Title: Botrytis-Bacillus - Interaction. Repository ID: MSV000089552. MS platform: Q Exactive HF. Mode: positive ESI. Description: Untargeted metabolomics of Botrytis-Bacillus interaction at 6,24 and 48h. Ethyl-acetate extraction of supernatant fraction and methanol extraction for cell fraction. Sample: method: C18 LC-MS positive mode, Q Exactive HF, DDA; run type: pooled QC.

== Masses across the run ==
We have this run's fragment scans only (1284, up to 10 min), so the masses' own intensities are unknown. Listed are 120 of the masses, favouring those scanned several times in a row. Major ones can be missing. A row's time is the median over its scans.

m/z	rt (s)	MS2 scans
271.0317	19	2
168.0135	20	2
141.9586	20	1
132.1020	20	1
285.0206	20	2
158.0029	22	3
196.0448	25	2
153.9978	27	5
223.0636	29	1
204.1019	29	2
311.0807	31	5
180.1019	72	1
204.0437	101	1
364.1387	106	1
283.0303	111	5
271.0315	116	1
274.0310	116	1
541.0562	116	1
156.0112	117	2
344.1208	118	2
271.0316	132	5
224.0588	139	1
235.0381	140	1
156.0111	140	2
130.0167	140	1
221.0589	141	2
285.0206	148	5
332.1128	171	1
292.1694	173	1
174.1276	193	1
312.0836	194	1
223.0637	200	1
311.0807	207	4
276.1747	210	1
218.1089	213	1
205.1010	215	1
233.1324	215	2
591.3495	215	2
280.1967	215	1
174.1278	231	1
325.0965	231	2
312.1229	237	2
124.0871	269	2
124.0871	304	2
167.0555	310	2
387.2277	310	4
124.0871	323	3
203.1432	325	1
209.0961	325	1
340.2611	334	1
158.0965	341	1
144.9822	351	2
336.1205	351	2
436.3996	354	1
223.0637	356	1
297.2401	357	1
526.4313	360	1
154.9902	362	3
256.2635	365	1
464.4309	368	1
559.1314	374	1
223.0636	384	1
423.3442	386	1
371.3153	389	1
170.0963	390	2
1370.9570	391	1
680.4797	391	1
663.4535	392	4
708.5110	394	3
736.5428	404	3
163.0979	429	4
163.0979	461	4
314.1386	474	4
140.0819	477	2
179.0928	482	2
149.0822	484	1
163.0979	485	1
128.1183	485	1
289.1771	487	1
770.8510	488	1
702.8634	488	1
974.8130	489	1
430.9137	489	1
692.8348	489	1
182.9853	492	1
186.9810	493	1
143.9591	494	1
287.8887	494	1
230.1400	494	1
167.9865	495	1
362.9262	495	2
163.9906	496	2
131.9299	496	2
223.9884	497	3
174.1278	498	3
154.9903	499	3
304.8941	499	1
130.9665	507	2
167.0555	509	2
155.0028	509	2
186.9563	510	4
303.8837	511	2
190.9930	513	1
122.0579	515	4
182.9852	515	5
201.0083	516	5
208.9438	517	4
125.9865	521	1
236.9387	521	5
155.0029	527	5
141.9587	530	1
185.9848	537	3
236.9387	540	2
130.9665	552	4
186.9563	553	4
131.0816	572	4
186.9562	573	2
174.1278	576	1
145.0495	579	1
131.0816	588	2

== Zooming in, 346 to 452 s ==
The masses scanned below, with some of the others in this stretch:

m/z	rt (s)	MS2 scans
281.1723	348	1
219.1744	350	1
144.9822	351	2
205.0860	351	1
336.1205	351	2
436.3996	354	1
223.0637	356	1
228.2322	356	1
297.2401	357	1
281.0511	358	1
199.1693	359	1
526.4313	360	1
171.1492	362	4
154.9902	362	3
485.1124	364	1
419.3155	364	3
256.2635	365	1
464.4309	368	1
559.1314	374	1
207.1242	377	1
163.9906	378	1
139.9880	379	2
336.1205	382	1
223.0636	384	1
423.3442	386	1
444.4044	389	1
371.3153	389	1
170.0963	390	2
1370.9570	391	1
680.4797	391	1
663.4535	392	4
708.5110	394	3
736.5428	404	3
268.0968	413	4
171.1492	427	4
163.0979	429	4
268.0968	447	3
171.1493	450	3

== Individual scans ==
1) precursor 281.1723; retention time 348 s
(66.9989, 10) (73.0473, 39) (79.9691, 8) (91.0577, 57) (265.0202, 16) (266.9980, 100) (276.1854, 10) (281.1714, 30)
Likely siloxane background ion.

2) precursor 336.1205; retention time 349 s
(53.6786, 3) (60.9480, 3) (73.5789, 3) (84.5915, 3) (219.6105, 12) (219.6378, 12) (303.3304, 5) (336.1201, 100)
The ion is C18H19NNaO4+. Another ion of the same compound would help confirm this.

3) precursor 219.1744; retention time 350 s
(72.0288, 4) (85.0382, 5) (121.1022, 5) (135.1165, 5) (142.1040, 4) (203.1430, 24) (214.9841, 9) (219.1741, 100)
C15H23O+; most likely C15H22O as [M+H]+. No structure assigned.
Fragment ions:
- 121.1022 C9H13+ (C6H10O lost)
- 135.1165 C10H15+ (C5H8O lost)
- 203.1430 C14H19O+ (CH4 lost)
- 219.1741 C15H23O+ (precursor)
Chance of each structure for C15H22O [M+H]+:
- 28% Turmerone, CC(C)=CC(=O)CC(C)C1=CCC(C)=CC1
- 8% 2-methyl-6-(4-methylcyclohexa-2,4-dien-1-yl)hept-2-en-4-one, CC(C)=CC(=O)CC(C)C1C=CC(C)=CC1
- 5% Tumerone, CC(C)=CC(=O)CC(C)C1=CC=C(C)CC1
- 59% none of these

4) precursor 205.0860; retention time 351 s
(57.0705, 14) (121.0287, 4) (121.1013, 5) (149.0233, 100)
The ion is C12H13O3+. Likely class: Benzene and substituted derivatives.
Fragment ions:
- 57.0705 C4H9+
- 121.0287 C7H5O2+ (C5H8O lost)
- 121.1013 C9H13+ (C3O3 lost)
- 149.0233 C8H5O3+ (C4H8 lost)

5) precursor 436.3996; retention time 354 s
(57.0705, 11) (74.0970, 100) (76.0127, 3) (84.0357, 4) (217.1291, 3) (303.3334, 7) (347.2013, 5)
Low-mass fragments fit 74.0970 C4H12N+, 57.0705 C4H9+. No formula scored well. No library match.

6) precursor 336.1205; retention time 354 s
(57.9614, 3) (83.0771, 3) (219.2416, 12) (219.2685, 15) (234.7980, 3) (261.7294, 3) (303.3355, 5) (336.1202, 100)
The ion is C18H19NNaO4+. Another ion of the same compound would help confirm this.

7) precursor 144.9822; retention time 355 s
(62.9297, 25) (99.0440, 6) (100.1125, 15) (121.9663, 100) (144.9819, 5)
Likely inorganic or metal-containing ion.

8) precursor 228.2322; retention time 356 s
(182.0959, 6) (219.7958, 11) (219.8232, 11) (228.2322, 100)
The ion is C14H30NO+. This scan alone may not settle the call.

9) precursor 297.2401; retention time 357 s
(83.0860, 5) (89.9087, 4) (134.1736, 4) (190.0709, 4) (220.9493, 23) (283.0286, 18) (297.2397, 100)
Likely siloxane background ion. This scan alone may not settle the call.

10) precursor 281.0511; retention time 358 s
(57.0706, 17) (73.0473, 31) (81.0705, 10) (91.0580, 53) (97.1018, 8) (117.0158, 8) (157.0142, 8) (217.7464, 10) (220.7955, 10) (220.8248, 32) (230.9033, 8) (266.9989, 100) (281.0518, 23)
Likely siloxane background ion.

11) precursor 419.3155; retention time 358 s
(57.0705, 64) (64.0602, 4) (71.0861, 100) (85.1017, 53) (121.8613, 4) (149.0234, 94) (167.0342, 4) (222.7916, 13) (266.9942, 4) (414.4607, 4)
C26H43O4+; most likely C26H42O4 as [M+H]+. No structure assigned. Likely class: Benzene and substituted derivatives.
Fragment ions:
- 57.0705 C4H9+
- 71.0861 C5H11+
- 85.1017 C6H13+
- 149.0234 C8H5O3+
- 167.0342 C8H7O4+

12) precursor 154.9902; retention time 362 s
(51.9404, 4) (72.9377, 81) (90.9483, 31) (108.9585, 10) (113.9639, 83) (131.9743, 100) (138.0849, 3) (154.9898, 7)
Likely inorganic or metal-containing ion.

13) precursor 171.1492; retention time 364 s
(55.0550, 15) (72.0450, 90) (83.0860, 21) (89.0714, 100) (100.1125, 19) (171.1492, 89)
C9H19N2O+; most likely C9H18N2O as [M+H]+. No structure assigned.
Fragment ions:
- 55.0550 C4H7+
- 72.0450 C3H6NO+ (C6H13N lost)
- 83.0860 C6H11+ (C3H8N2O lost)
- 89.0714 C3H9N2O+ (C6H10 lost)
- 100.1125 C6H14N+ (C3H5NO lost)
- 171.1492 C9H19N2O+ (precursor)
Chance of each structure for C9H18N2O [M+H]+:
- 28% 3-Cyclohexyl-1,1-dimethylurea, CN(C)C(=O)NC1CCCCC1
- 72% none of these

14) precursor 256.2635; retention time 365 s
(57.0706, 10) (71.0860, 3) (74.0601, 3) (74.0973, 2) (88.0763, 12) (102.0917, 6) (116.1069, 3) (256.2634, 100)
Likely Palmitamide, CCCCCCCCCCCCCCCC(N)=O or a close isomer (C16H33NO, [M+H]+).
Fragment ions:
- 57.0706 C4H9+
- 71.0860 C5H11+
- 74.0601 C3H8NO+
- 74.0973 C4H12N+
- 88.0763 C4H10NO+
- 102.0917 C5H12NO+
- 116.1069 C6H14NO+
- 256.2634 C16H34NO+ (precursor)

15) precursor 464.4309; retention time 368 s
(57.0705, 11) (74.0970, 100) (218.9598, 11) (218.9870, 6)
Low-mass fragments fit 74.0970 C4H12N+, 57.0705 C4H9+. No formula scored well. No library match.

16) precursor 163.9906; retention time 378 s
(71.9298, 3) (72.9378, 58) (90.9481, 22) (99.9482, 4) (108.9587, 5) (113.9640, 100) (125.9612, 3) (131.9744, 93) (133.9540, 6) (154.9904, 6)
Likely inorganic or metal-containing ion.

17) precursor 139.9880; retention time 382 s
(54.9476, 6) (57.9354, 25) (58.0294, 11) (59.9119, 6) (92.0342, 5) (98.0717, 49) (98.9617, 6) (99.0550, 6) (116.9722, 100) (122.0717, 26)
Likely inorganic or metal-containing ion. This scan alone may not settle the call.

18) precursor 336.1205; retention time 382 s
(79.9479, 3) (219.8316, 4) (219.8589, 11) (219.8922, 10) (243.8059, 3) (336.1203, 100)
The ion is C18H19NNaO4+. Another ion of the same compound would help confirm this.

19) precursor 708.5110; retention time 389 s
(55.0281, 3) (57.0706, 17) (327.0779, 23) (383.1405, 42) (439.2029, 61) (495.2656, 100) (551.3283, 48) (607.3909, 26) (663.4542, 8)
Ranked ion formulas (unconfirmed): C44H71NO4P+, score 0.08. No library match.

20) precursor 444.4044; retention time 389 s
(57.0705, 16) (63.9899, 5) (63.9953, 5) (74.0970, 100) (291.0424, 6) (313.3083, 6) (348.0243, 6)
Tentative composition C26H54NO4+.
Fragment ions:
- 57.0705 C4H9+
- 74.0970 C4H12N+
Chance of each structure for C26H53NO4 [M+H]+:
- 16% (1-hydroxy-3-octadecoxypropan-2-yl) N-butylcarbamate, CCCCCCCCCCCCCCCCCCOCC(CO)OC(=O)NCCCC
- 84% none of these

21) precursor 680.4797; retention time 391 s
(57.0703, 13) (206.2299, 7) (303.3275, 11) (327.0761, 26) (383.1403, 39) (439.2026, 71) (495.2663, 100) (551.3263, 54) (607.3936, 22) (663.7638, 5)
Likely Tris(2,4-di-tert-butylphenyl)phosphate, CC(C)(C)c1ccc(OP(=O)(Oc2ccc(C(C)(C)C)cc2C(C)(C)C)Oc2ccc(C(C)(C)C)cc2C(C)(C)C)c(C(C)(C)C)c1 (C42H63O4P, [M+NH4]+). Likely class: Organic phosphoric acids and derivatives.
Fragment ions:
- 57.0703 C4H9+ (piece *C(C)(C)C)
- 383.1403 C22H24O4P+
- 439.2026 C26H32O4P+
- 495.2663 C30H40O4P+
- 607.3936 C38H56O4P+ (C4H11N lost)
Chance of each structure for C42H63O4P [M+NH4]+:
- 82% Tris(2,4-di-tert-butylphenyl)phosphate, CC(C)(C)c1ccc(OP(=O)(Oc2ccc(C(C)(C)C)cc2C(C)(C)C)Oc2ccc(C(C)(C)C)cc2C(C)(C)C)c(C(C)(C)C)c1
- 18% none of these

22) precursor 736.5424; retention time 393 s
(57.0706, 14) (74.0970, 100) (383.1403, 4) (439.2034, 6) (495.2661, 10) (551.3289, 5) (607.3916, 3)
Tentative composition C51H71NNaO+. This scan alone may not settle the call.
Fragment ions:
- 57.0706 C4H9+
- 74.0970 C4H12N+
- 383.1403 C27H20NaO+
- 439.2034 C31H28NaO+
- 495.2661 C35H36NaO+
- 551.3289 C39H44NaO+

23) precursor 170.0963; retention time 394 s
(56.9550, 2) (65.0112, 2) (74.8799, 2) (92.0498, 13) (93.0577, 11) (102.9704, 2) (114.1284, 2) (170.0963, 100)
The ion is C12H12N+. This scan alone may not settle the call.
Fragment ions:
- 92.0498 C6H6N+ (C6H6 lost)
- 93.0577 C6H7N+•
- 170.0963 C12H12N+ (precursor)

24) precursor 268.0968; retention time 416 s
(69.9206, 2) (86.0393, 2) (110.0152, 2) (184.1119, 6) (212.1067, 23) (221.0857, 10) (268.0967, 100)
The ion is C16H14NO3+.
Fragment ions:
- 184.1119 C13H14N+ (C3O3 lost)
- 212.1067 C14H14NO+ (C2O2 lost)
- 268.0967 C16H14NO3+ (precursor)

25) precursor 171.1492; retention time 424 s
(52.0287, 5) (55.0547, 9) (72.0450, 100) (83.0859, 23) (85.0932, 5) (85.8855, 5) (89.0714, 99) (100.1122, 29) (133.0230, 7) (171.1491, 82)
C9H19N2O+; most likely C9H18N2O as [M+H]+. No structure assigned.
Fragment ions:
- 55.0547 C4H7+
- 72.0450 C3H6NO+ (C6H13N lost)
- 83.0859 C6H11+ (C3H8N2O lost)
- 89.0714 C3H9N2O+ (C6H10 lost)
- 100.1122 C6H14N+ (C3H5NO lost)
- 171.1491 C9H19N2O+ (precursor)
Chance of each structure for C9H18N2O [M+H]+:
- 27% 3-Cyclohexyl-1,1-dimethylurea, CN(C)C(=O)NC1CCCCC1
- 73% none of these

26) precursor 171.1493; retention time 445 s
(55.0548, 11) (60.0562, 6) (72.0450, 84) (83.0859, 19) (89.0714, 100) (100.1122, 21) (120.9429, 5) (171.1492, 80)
C9H19N2O+; most likely C9H18N2O as [M+H]+. No structure assigned.
Fragment ions:
- 55.0548 C4H7+
- 72.0450 C3H6NO+ (C6H13N lost)
- 83.0859 C6H11+ (C3H8N2O lost)
- 89.0714 C3H9N2O+ (C6H10 lost)
- 100.1122 C6H14N+ (C3H5NO lost)
- 171.1492 C9H19N2O+ (precursor)
Chance of each structure for C9H18N2O [M+H]+:
- 28% 3-Cyclohexyl-1,1-dimethylurea, CN(C)C(=O)NC1CCCCC1
- 72% none of these

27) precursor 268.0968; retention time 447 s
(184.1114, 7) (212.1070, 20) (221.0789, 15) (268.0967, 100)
The ion is C16H14NO3+.
Fragment ions:
- 184.1114 C13H14N+ (C3O3 lost)
- 212.1070 C14H14NO+ (C2O2 lost)
- 268.0967 C16H14NO3+ (precursor)

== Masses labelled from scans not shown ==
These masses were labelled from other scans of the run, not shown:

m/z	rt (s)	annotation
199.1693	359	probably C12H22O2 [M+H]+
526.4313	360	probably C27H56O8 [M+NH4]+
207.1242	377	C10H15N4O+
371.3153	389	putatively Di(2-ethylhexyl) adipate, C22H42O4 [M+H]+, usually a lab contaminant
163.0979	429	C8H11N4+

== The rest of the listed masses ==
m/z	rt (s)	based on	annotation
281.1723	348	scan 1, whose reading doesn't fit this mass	unknown
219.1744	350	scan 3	probably C15H22O [M+H]+
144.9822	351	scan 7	probably an inorganic or metal-containing ion
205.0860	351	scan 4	C12H13O3+
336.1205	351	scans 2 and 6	probably C18H19NNaO4+
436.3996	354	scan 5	unknown
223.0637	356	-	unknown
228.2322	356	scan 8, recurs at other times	probably C14H30NO+ (perhaps background, or a peak's tail)
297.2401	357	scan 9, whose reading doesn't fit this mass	unknown
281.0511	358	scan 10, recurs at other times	probably a siloxane background ion (perhaps background, or a peak's tail)
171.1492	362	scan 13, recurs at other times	probably C9H18N2O [M+H]+ (perhaps background, or a peak's tail)
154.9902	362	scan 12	probably an inorganic or metal-containing ion
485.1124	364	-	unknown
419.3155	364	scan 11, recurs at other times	probably C26H42O4 [M+H]+ (perhaps background, or a peak's tail)
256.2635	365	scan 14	likely Palmitamide or an isomer, C16H33NO [M+H]+, usually a lab contaminant
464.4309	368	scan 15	unknown
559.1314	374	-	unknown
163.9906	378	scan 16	probably an inorganic or metal-containing ion
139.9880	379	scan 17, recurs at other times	probably an inorganic or metal-containing ion (perhaps background, or a peak's tail)
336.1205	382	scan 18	probably C18H19NNaO4+
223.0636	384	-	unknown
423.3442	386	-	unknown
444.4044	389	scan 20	tentatively C26H54NO4+
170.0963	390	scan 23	probably C12H12N+
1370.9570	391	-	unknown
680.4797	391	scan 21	likely Tris(2,4-di-tert-butylphenyl)phosphate, C42H63O4P [M+NH4]+, usually a lab contaminant
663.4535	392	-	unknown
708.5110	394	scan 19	unknown
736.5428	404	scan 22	tentatively C51H71NNaO+
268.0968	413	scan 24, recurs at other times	C16H14NO3+ (perhaps background, or a peak's tail)
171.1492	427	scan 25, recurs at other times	probably C9H18N2O [M+H]+ (perhaps background, or a peak's tail)
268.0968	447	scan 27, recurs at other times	C16H14NO3+ (perhaps background, or a peak's tail)
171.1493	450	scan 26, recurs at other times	probably C9H18N2O [M+H]+ (perhaps background, or a peak's tail)